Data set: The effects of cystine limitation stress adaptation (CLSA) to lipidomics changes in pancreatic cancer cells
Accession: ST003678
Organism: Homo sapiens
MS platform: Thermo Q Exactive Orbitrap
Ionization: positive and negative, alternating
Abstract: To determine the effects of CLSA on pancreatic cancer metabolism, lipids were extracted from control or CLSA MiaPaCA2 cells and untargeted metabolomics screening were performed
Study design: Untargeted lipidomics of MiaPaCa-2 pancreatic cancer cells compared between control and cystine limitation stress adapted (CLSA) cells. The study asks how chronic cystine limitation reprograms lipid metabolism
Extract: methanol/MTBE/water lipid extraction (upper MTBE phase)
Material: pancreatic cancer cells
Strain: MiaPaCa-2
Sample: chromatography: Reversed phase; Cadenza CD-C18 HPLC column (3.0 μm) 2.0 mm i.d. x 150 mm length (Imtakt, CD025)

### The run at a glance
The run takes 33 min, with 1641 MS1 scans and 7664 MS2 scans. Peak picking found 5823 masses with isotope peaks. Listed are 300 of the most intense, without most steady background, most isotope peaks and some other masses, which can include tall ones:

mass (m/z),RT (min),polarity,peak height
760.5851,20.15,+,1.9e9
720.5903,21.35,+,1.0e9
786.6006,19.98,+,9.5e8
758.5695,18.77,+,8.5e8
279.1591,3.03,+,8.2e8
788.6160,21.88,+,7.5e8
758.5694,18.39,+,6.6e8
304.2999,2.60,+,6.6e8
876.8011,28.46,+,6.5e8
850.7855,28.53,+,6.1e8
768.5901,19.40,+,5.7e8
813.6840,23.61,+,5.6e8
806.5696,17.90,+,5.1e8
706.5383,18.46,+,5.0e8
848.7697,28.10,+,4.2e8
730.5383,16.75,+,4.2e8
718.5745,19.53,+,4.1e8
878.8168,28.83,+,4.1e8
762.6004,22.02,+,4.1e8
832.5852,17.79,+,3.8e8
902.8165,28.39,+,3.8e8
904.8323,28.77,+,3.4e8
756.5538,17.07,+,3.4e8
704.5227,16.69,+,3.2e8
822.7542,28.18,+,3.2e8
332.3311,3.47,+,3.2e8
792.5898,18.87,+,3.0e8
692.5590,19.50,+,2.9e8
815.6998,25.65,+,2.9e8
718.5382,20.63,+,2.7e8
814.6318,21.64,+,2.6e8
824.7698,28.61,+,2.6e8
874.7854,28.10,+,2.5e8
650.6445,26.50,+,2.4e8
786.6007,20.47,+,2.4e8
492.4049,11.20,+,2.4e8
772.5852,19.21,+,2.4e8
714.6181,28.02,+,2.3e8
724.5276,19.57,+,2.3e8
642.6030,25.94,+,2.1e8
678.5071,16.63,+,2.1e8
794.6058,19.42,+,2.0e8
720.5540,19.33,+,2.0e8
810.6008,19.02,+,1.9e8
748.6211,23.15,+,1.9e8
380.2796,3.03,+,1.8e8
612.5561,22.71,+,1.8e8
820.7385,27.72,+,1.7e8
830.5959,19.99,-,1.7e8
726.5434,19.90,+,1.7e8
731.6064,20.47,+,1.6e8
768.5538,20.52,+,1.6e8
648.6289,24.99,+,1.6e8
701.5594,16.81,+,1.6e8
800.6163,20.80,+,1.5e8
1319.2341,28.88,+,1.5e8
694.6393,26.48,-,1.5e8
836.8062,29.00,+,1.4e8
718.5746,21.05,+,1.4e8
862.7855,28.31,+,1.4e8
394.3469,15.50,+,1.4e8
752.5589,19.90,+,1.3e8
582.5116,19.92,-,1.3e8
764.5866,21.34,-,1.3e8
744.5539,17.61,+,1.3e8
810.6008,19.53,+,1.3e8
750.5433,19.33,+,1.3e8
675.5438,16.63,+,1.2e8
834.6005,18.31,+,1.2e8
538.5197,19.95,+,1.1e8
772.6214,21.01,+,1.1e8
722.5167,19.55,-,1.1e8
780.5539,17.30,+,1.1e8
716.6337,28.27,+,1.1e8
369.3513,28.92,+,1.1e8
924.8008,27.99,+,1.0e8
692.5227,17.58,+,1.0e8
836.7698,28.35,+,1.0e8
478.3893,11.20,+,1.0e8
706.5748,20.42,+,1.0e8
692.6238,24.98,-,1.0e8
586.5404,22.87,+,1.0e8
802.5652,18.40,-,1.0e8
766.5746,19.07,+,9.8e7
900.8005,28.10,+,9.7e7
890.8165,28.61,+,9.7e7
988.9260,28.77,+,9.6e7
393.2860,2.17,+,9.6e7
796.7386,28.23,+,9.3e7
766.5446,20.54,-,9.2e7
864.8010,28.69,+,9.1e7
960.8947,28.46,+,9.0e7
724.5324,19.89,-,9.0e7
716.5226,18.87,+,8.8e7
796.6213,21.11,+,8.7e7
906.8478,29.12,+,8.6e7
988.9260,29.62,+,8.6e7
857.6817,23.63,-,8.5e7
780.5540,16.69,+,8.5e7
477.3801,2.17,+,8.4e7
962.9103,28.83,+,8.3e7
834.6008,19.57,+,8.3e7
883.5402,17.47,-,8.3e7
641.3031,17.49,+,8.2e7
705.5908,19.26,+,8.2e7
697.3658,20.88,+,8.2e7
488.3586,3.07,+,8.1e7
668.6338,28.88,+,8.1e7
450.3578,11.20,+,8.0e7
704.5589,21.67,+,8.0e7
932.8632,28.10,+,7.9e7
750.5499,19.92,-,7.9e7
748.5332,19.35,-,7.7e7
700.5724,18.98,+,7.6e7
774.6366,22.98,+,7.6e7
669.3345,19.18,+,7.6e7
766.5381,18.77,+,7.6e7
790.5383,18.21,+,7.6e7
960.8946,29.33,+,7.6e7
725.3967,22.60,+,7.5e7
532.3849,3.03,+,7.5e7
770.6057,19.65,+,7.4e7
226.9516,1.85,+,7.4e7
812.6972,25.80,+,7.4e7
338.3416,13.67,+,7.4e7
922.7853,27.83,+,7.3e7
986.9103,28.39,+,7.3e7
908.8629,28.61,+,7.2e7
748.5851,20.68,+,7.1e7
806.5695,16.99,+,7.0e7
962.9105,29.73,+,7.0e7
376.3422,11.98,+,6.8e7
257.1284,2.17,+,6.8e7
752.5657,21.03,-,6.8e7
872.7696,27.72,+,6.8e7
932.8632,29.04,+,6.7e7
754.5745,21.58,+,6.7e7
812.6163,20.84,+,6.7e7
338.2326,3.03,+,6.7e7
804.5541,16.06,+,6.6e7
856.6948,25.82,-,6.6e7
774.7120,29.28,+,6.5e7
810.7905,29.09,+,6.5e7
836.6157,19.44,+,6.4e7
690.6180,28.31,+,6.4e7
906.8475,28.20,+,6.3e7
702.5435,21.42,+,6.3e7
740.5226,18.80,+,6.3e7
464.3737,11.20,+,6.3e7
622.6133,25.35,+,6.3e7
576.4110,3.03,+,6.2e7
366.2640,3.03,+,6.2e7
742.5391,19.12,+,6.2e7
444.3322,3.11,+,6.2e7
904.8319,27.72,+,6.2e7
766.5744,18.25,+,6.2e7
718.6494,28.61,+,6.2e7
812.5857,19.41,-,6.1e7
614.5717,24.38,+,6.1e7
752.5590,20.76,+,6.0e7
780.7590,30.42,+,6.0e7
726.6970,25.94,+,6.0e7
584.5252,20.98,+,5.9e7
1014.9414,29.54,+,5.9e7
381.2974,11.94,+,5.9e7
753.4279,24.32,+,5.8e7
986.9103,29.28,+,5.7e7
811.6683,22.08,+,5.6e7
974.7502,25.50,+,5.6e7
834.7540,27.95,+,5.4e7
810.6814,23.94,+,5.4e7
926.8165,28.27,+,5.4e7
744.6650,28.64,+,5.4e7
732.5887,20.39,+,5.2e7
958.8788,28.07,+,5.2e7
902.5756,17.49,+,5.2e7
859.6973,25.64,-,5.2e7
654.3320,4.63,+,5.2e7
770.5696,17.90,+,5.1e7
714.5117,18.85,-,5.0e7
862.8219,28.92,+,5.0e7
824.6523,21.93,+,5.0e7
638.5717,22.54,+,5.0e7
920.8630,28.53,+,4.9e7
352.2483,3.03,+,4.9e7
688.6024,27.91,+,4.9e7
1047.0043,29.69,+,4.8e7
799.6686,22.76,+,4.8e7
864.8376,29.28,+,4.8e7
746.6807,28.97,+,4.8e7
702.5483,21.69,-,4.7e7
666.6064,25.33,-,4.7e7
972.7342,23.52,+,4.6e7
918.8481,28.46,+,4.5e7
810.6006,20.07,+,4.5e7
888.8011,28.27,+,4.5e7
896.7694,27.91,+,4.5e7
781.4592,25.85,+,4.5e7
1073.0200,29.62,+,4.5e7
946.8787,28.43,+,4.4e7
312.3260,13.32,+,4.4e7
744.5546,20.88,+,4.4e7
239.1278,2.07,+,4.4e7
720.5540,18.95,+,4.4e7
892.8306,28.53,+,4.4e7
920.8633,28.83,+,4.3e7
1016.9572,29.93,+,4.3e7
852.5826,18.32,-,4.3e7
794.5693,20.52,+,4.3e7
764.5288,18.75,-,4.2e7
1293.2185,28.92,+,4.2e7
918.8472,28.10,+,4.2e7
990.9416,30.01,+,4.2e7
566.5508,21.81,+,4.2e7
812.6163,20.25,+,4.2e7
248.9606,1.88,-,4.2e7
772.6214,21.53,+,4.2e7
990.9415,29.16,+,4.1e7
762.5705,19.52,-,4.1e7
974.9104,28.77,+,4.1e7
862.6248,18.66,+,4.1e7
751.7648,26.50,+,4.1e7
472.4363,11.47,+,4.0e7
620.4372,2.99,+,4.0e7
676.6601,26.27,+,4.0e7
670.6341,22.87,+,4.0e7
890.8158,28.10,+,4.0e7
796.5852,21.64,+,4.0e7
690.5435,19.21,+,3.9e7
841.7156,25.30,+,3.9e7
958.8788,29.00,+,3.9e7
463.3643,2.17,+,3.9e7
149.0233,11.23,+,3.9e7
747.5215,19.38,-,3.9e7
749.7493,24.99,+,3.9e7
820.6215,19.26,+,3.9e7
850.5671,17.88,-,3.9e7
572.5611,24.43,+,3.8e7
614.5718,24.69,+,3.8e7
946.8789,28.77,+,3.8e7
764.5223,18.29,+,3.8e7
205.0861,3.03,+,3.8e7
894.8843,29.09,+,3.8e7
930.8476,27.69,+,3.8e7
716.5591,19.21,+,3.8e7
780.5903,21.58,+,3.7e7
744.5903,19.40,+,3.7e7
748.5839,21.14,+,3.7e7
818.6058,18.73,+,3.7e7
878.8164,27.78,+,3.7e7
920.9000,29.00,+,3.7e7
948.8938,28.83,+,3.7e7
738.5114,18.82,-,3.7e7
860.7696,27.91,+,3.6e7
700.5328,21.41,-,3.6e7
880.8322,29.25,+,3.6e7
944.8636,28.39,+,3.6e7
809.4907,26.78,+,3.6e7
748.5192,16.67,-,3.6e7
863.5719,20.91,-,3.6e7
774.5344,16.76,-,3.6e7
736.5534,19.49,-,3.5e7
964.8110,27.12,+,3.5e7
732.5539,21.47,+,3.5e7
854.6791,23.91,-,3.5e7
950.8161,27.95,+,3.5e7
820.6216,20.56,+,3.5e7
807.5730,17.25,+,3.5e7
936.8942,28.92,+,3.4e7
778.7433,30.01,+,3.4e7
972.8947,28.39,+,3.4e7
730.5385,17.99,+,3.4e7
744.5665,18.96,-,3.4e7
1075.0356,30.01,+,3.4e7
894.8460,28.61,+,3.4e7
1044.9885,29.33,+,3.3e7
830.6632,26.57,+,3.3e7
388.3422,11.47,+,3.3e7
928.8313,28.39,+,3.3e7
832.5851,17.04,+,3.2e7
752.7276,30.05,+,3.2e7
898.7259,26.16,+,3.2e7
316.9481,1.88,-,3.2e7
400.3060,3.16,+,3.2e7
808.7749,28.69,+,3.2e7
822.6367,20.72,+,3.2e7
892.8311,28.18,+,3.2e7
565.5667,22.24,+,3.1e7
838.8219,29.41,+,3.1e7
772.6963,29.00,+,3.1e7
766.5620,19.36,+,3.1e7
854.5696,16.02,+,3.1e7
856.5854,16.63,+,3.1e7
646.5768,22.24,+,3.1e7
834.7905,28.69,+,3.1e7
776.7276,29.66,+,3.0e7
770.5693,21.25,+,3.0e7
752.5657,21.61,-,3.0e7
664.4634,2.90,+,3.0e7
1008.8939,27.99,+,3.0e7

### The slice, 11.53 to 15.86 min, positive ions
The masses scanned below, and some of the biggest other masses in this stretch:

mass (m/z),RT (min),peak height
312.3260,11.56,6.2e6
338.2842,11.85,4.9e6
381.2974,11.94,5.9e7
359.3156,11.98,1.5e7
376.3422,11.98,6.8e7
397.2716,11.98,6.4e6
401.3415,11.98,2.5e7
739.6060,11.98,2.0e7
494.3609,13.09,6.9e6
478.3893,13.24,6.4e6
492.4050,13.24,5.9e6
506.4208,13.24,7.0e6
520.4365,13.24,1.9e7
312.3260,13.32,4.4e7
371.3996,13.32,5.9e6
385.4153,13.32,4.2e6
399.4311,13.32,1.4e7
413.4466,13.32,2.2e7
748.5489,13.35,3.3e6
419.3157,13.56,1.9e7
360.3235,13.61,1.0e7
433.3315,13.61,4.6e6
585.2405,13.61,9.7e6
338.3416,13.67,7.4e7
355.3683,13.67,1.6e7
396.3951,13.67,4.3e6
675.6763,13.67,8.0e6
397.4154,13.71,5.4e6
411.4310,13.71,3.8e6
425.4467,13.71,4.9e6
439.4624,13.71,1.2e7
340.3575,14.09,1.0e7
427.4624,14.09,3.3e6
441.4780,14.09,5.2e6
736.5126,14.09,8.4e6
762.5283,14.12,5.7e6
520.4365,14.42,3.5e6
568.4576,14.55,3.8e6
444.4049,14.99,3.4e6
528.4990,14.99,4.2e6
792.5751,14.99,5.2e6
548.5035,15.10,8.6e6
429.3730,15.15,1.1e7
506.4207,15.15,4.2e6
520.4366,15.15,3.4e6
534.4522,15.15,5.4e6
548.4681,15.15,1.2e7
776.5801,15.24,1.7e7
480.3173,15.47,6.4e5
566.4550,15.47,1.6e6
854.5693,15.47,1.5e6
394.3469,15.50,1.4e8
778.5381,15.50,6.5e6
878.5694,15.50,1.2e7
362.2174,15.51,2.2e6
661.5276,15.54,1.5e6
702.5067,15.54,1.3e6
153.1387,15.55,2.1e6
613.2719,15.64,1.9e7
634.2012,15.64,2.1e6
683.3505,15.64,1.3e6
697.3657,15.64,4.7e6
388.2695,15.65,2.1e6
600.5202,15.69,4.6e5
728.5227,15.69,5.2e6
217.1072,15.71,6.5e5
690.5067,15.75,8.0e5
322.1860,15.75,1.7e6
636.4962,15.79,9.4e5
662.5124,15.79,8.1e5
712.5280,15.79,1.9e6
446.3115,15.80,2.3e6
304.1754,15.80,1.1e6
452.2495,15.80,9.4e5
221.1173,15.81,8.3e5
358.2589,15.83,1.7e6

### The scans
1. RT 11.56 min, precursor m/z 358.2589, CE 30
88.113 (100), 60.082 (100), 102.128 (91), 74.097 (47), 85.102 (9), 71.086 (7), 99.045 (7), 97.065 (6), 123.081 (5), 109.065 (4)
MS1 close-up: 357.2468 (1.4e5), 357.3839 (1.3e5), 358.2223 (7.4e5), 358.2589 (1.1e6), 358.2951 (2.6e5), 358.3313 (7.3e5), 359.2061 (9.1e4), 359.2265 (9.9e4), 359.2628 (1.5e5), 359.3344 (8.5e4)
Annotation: Best ion formula, uncertain: C19H36NO5+. The spectrum may be mixed.
Annotated peaks:
  123.081: C8H11O+
  102.128: C6H16N+
  99.045: C5H7O2+
  97.065: C6H9O+
  88.113: C5H14N+
  85.102: C6H13+
  74.097: C4H12N+
  71.086: C5H11+
  60.082: C3H10N+

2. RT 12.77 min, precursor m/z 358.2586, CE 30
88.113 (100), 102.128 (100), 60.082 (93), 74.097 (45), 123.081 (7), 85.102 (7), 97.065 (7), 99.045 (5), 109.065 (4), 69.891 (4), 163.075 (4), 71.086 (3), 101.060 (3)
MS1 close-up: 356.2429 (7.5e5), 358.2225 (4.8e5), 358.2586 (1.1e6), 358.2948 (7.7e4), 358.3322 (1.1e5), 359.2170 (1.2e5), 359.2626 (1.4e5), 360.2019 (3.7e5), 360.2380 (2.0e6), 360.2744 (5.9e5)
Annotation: Best ion formula, uncertain: C19H36NO5+.
Annotated peaks:
  123.081: C8H11O+
  109.065: C7H9O+
  102.128: C6H16N+
  99.045: C5H7O2+
  97.065: C6H9O+
  88.113: C5H14N+
  85.102: C6H13+
  74.097: C4H12N+
  60.082: C3H10N+

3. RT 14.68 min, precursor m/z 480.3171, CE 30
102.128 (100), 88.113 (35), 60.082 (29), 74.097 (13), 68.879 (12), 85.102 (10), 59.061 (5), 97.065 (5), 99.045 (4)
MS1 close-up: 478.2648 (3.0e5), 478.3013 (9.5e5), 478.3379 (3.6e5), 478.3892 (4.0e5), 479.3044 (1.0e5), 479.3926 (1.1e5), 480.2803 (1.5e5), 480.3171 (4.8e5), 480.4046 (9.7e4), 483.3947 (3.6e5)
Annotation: Tentative formulas, best first: C23H46NO9+ 0.81. Assuming C23H46NO9+: peaks explained: 99.045 C5H7O2+, 97.065 C6H9O+, 85.102 C6H13+. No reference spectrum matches.

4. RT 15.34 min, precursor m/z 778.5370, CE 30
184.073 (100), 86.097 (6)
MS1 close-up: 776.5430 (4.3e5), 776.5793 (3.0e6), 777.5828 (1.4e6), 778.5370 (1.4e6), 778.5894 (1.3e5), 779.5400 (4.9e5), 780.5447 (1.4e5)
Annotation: PC 36:6, C44H76NO8P, [M+H]+; phosphatidylcholine by its class-specific fragments.
Annotated peaks:
  184.073: C5H15NO4P+
  86.097: C5H12N+

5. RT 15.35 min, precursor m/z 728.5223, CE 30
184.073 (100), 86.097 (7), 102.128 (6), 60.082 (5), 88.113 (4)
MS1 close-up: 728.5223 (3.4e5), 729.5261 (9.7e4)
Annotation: PC 32:3, C40H74NO8P, [M+H]+; phosphatidylcholine by its class-specific fragments.
Annotated peaks:
  184.073: C5H15NO4P+
  102.128: C6H16N+
  86.097: C5H12N+
  60.082: C3H10N+

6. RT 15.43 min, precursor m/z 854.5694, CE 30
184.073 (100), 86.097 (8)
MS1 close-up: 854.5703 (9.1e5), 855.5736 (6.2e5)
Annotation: Level 3: PC 42:10 | C50H80NO8P | [M+H]+.
Annotated peaks:
  184.073: C5H15NO4P+
  86.097: C5H12N+

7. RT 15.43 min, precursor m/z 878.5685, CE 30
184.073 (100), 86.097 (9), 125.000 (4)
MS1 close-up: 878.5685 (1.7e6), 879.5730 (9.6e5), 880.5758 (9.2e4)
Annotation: Probably PC 44:12, C52H80NO8P, as [M+H]+.
Annotated peaks:
  184.073: C5H15NO4P+
  86.097: C5H12N+

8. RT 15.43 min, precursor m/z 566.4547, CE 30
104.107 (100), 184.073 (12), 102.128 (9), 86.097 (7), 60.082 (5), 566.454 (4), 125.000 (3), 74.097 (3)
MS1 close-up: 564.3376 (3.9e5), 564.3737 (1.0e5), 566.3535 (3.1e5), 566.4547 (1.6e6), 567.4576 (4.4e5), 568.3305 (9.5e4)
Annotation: The ion is C30H65NO6P+. Likely class: Glycerophospholipids.
Annotated peaks:
  566.454: C30H65NO6P+ (precursor)
  184.073: C5H15NO4P+
  104.107: C5H14NO+
  102.128: C6H16N+
  86.097: C5H12N+
  60.082: C3H10N+

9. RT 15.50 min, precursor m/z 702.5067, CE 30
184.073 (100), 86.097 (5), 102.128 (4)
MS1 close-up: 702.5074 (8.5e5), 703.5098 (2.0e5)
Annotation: Lipid: PC 30:2 (C38H72NO8P, [M+H]+).
Annotated peaks:
  184.073: C5H15NO4P+
  86.097: C5H12N+

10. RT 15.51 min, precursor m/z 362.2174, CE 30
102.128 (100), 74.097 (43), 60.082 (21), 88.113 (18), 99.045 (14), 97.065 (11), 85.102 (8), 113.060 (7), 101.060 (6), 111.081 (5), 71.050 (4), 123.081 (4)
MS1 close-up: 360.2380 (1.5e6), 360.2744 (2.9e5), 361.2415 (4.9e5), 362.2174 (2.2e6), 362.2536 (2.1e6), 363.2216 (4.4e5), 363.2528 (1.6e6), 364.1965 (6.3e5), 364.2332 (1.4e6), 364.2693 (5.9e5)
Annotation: Best ion formula, uncertain: C17H32NO7+.
Annotated peaks:
  113.060: C6H9O2+
  111.081: C7H11O+
  101.060: C5H9O2+
  99.045: C5H7O2+
  97.065: C6H9O+
  85.102: C6H13+

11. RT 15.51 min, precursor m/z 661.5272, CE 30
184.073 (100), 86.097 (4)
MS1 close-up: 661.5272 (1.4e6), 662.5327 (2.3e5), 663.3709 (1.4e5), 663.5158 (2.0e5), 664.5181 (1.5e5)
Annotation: Ion C36H74N2O6P+, likely [M+H]+ of C36H73N2O6P; structure open. Likely class: Sphingolipids.
Annotated peaks:
  184.073: C5H15NO4P+

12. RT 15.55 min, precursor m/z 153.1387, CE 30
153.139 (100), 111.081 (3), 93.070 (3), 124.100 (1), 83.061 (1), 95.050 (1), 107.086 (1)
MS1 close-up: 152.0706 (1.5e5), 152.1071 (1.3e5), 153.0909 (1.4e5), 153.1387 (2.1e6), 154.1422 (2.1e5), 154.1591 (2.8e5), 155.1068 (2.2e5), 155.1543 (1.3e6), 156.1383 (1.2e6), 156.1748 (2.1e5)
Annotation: Best ion formula, uncertain: C9H17N2+.
Annotated peaks:
  153.139: C9H17N2+ (precursor)
  107.086: C8H11+
  93.070: C7H9+
  83.061: C4H7N2+

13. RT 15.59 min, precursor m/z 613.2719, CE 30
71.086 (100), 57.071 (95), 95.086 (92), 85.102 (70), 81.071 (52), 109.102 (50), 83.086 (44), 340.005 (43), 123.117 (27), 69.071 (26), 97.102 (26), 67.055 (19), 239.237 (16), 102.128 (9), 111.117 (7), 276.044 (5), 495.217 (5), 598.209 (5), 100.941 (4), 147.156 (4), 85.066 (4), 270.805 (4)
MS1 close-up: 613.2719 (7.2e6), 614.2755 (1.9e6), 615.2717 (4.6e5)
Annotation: Fragments with one fitting formula: 123.117 C9H15+, 111.117 C8H15+, 109.102 C8H13+, 102.128 C6H16N+, 97.102 C7H13+, 95.086 C7H11+, 85.102 C6H13+, 83.086 C6H11+, 81.071 C6H9+, 71.086 C5H11+, 69.071 C5H9+, 67.055 C5H7+. No formula scored well. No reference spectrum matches.

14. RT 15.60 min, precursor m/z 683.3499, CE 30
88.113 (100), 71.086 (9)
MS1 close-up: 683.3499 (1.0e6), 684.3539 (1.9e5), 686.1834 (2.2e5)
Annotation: Fragments with one fitting formula: 88.113 C5H14N+, 71.086 C5H11+. Tentative formulas, best first: C32H51N4O12+ 0.08. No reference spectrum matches.

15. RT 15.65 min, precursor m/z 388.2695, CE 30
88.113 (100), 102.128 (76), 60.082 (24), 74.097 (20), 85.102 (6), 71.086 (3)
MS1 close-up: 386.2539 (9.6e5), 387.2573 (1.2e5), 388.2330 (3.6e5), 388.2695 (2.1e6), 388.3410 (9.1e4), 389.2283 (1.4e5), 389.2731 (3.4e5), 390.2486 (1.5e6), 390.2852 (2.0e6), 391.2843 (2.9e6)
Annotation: Best ion formula, uncertain: C20H38NO6+.
Annotated peaks:
  85.102: C6H13+

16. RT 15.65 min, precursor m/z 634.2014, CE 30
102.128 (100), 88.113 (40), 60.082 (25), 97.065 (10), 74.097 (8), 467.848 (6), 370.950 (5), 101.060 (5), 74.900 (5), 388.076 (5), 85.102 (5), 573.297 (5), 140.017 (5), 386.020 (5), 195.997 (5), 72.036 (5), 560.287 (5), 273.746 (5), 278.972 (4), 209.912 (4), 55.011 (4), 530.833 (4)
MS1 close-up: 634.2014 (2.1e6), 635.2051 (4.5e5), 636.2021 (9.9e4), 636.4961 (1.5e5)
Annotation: Fragments with one fitting formula: 102.128 C6H16N+, 101.060 C5H9O2+, 97.065 C6H9O+, 88.113 C5H14N+, 74.097 C4H12N+, 60.082 C3H10N+. Tentative formulas, best first: C36H32N3O6S+ 0.18. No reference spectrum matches.

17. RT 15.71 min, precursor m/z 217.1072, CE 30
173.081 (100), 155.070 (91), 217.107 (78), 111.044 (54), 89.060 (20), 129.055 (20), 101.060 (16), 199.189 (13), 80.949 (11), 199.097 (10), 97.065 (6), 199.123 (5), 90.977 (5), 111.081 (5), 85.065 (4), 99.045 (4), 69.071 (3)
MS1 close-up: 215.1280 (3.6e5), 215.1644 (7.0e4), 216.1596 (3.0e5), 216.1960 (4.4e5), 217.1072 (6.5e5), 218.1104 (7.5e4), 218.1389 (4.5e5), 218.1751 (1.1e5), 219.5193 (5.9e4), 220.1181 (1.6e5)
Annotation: Tentatively Lactone G (AA-DEG), O=C1CCCCC(=O)OCCOCCO1 or a related isomer (C10H16O5, [M+H]+).
Structure candidates for C10H16O5 [M+H]+, most likely first:
  Lactone G (AA-DEG), O=C1CCCCC(=O)OCCOCCO1, p=0.30
  something else, p=0.70
Annotated peaks:
  217.107: C10H17O5+ (precursor)
  199.097: C10H15O4+
  173.081: C8H13O4+
  155.070: C8H11O3+
  129.055: C6H9O3+
  111.081: C7H11O+
  111.044: C6H7O2+
  101.060: C5H9O2+
  97.065: C6H9O+
  89.060: C4H9O2+

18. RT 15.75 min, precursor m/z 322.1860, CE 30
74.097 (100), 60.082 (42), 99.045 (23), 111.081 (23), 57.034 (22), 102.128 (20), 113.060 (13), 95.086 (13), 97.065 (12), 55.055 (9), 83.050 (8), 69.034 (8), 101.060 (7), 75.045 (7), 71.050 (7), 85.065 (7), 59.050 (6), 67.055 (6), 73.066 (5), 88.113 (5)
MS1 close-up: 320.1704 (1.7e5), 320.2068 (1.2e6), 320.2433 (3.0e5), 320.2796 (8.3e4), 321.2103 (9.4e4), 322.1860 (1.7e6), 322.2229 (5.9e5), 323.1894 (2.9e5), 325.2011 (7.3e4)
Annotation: Best ion formula, uncertain: C14H28NO7+.
Annotated peaks:
  113.060: C6H9O2+
  111.081: C7H11O+
  101.060: C5H9O2+
  99.045: C5H7O2+
  97.065: C6H9O+
  95.086: C7H11+
  85.065: C5H9O+
  83.050: C5H7O+
  75.045: C3H7O2+
  73.066: C4H9O+
  71.050: C4H7O+
  69.034: C4H5O+
  67.055: C5H7+
  59.050: C3H7O+
  57.034: C3H5O+
  55.055: C4H7+

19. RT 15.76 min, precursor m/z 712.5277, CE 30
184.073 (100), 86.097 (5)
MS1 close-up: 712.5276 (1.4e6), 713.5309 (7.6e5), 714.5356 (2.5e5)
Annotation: Level 3: PC O-32:4 | C40H74NO7P | [M+H]+. Only the total of carbons and double bonds is known.
Annotated peaks:
  184.073: C5H15NO4P+
  86.097: C5H12N+

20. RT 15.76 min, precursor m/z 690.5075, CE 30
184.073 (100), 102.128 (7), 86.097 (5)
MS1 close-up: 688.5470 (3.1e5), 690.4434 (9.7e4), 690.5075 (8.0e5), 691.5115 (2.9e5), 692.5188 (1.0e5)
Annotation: Lipid: PC 29:1 (C37H72NO8P, [M+H]+).
Annotated peaks:
  184.073: C5H15NO4P+
  102.128: C6H16N+
  86.097: C5H12N+

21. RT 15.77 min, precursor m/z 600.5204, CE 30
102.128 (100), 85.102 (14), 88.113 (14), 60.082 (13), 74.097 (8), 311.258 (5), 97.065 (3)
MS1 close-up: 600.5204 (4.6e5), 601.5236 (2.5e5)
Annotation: The ion is best explained as C35H70NO6+.
Annotated peaks:
  311.258: C19H35O3+
  85.102: C6H13+

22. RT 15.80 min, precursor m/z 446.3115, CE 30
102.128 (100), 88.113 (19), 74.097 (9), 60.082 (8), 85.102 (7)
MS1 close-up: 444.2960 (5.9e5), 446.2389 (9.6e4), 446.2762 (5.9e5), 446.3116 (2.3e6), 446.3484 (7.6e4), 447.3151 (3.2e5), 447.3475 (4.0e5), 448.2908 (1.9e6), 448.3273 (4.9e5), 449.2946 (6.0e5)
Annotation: Tentative formulas, best first: C23H44NO7+ 0.89. Assuming C23H44NO7+: peaks explained: 102.128 C6H16N+, 88.113 C5H14N+, 85.102 C6H13+, 74.097 C4H12N+, 60.082 C3H10N+. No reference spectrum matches.

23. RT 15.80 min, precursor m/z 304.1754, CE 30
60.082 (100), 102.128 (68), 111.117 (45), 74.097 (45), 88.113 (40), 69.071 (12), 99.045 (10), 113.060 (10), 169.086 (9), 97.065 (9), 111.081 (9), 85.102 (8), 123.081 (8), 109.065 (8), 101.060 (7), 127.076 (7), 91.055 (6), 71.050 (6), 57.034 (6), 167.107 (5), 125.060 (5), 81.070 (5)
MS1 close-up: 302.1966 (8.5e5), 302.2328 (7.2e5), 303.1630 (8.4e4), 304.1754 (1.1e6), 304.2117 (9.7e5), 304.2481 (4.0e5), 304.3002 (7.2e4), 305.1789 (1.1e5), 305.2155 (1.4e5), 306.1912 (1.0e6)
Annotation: Best ion formula, uncertain: C14H26NO6+. The spectrum may be mixed.
Annotated peaks:
  169.086: C9H13O3+
  167.107: C10H15O2+
  127.076: C7H11O2+
  125.060: C7H9O2+
  123.081: C8H11O+
  113.060: C6H9O2+
  111.117: C8H15+
  111.081: C7H11O+
  109.065: C7H9O+
  101.060: C5H9O2+
  99.045: C5H7O2+
  97.065: C6H9O+
  91.055: C7H7+
  85.102: C6H13+
  81.070: C6H9+
  71.050: C4H7O+
  69.071: C5H9+
  57.034: C3H5O+

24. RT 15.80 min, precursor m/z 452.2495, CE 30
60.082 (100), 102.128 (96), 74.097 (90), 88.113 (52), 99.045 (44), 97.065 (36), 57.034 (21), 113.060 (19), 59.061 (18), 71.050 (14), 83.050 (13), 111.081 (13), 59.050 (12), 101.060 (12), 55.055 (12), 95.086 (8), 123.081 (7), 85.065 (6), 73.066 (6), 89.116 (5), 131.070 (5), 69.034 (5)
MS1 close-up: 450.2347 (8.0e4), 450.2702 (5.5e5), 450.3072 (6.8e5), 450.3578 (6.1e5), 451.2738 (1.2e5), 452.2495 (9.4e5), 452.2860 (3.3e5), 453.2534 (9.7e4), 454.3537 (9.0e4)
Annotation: Fragments with one fitting formula: 131.070 C6H11O3+, 123.081 C8H11O+, 113.060 C6H9O2+, 111.081 C7H11O+, 102.128 C6H16N+, 101.060 C5H9O2+, 99.045 C5H7O2+, 97.065 C6H9O+, 95.086 C7H11+, 88.113 C5H14N+, 85.065 C5H9O+, 83.050 C5H7O+, 74.097 C4H12N+, 73.066 C4H9O+, 71.050 C4H7O+, 69.034 C4H5O+, 59.061 C2H7N2+, 57.034 C3H5O+. No formula scored well. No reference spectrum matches.

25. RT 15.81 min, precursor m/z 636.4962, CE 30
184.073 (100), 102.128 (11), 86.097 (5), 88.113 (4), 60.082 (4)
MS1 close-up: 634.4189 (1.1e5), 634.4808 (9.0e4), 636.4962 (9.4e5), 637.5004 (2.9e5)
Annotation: Ion C34H71NO7P+, likely [M+H]+ of C34H70NO7P; structure open. Likely class: Glycerophospholipids.
Annotated peaks:
  184.073: C5H15NO4P+
  102.128: C6H16N+
  88.113: C5H14N+
  86.097: C5H12N+

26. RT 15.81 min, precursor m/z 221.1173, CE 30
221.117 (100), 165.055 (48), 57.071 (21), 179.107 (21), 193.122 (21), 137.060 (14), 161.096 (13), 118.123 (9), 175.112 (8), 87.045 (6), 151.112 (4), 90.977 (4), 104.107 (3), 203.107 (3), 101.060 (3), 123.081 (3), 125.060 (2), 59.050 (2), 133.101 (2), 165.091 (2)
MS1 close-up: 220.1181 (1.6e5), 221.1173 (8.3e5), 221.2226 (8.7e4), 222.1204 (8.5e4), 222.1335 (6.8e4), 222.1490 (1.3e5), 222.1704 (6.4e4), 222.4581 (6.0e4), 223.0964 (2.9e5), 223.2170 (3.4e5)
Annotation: Ion C13H17O3+, likely [M+H]+ of C13H16O3; structure open.
Annotated peaks:
  221.117: C13H17O3+ (precursor)
  203.107: C13H15O2+
  193.122: C12H17O2+
  179.107: C11H15O2+
  175.112: C12H15O+
  165.055: C9H9O3+
  161.096: C11H13O+
  151.112: C10H15O+
  137.060: C8H9O2+
  133.101: C10H13+
  125.060: C7H9O2+
  123.081: C8H11O+
  101.060: C5H9O2+
  87.045: C4H7O2+
  59.050: C3H7O+
  57.071: C4H9+

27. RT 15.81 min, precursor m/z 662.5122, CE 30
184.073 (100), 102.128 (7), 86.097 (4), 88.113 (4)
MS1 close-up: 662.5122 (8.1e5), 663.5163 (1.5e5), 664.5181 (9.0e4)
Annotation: [M+H]+ of PC O-28:1, C36H72NO7P (rule-based lipid annotation).
Annotated peaks:
  184.073: C5H15NO4P+
  102.128: C6H16N+
  86.097: C5H12N+

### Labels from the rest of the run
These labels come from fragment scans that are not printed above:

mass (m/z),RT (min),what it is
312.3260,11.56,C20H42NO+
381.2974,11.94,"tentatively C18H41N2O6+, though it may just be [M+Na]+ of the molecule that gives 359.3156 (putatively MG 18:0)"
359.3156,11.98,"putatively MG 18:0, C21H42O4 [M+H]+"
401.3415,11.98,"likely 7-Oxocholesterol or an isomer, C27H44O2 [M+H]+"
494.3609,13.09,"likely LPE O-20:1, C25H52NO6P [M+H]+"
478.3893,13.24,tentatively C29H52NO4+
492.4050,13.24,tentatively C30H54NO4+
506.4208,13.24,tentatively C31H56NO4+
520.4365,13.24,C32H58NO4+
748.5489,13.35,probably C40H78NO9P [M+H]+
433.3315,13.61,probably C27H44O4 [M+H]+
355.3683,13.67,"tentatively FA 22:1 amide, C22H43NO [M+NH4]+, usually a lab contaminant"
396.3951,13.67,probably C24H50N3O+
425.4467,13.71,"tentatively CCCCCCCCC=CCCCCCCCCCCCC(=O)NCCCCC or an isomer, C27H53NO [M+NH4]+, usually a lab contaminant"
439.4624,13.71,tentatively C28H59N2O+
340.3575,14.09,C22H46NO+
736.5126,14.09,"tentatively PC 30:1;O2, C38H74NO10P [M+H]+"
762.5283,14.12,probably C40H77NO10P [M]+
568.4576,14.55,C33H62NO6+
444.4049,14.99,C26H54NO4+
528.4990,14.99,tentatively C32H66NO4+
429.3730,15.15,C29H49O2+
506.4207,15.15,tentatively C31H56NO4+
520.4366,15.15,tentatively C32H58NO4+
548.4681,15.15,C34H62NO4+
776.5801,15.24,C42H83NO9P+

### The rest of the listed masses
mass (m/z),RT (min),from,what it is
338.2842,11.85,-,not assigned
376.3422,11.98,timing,probably [M+NH4]+ of the molecule that gives 359.3156 (putatively MG 18:0)
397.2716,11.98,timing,probably [M+K]+ of the molecule that gives 359.3156 (putatively MG 18:0)
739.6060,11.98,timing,probably [2M+Na]+ of the molecule that gives 359.3156 (putatively MG 18:0)
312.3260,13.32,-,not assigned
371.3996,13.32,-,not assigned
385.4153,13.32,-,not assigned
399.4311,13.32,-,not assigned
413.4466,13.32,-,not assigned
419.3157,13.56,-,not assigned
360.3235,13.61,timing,"probably [M+Na]+ of the molecule that gives 355.3683 (tentatively FA 22:1 amide), usually a lab contaminant"
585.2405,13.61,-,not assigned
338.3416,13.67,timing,"probably [M+H]+ of the molecule that gives 355.3683 (tentatively FA 22:1 amide), usually a lab contaminant"
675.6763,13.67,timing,"probably [2M+H]+ of the molecule that gives 355.3683 (tentatively FA 22:1 amide), usually a lab contaminant"
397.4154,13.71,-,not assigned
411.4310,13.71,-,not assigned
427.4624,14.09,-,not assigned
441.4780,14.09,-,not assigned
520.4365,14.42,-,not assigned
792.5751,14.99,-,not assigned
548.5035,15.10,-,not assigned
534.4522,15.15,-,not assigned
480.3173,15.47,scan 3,not assigned
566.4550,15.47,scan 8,C30H65NO6P+
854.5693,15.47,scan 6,"PC 42:10, C50H80NO8P [M+H]+"
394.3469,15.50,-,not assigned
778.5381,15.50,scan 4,"PC 36:6, C44H76NO8P [M+H]+"
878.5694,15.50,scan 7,"likely PC 44:12, C52H80NO8P [M+H]+"
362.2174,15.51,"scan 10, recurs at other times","tentatively C17H32NO7+ (perhaps background, or a peak's tail)"
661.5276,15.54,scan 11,probably C36H73N2O6P [M+H]+
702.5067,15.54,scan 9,"PC 30:2, C38H72NO8P [M+H]+"
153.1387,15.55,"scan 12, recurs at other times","tentatively C9H17N2+ (perhaps background, or a peak's tail)"
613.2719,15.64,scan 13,not assigned
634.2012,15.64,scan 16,not assigned
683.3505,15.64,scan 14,not assigned
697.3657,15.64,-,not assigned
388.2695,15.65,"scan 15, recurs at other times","tentatively C20H38NO6+ (perhaps background, or a peak's tail)"
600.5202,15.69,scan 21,C35H70NO6+
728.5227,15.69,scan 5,"PC 32:3, C40H74NO8P [M+H]+"
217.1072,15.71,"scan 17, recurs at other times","tentatively Lactone G (AA-DEG) or an isomer, C10H16O5 [M+H]+, usually a lab contaminant (perhaps background, or a peak's tail)"
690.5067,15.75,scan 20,"PC 29:1, C37H72NO8P [M+H]+"
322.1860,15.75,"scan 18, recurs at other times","tentatively C14H28NO7+ (perhaps background, or a peak's tail)"
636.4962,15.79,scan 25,probably C34H70NO7P [M+H]+
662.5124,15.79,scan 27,"PC O-28:1, C36H72NO7P [M+H]+"
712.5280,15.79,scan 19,"PC O-32:4, C40H74NO7P [M+H]+"
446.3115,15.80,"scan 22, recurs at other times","not assigned (perhaps background, or a peak's tail)"
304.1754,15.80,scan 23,tentatively C14H26NO6+ (the spectrum may be mixed)
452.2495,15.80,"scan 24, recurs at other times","not assigned (perhaps background, or a peak's tail)"
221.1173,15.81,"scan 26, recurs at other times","probably C13H16O3 [M+H]+ (perhaps background, or a peak's tail)"
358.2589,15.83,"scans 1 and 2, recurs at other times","tentatively C19H36NO5+ (the spectrum may be mixed) (perhaps background, or a peak's tail)"

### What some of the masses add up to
- At 11.98 min, 4 masses probably come from one molecule, putatively MG 18:0 (C21H42O4): 359.3156 [M+H]+, 376.3422 [M+NH4]+, 397.2716 [M+K]+ and 739.6060 [2M+Na]+.
- At 13.67 min, 4 masses probably come from one molecule, tentatively FA 22:1 amide (C22H43NO), usually a lab contaminant: 355.3683 [M+NH4]+, 338.3416 [M+H]+, 360.3235 [M+Na]+ and 675.6763 [2M+H]+.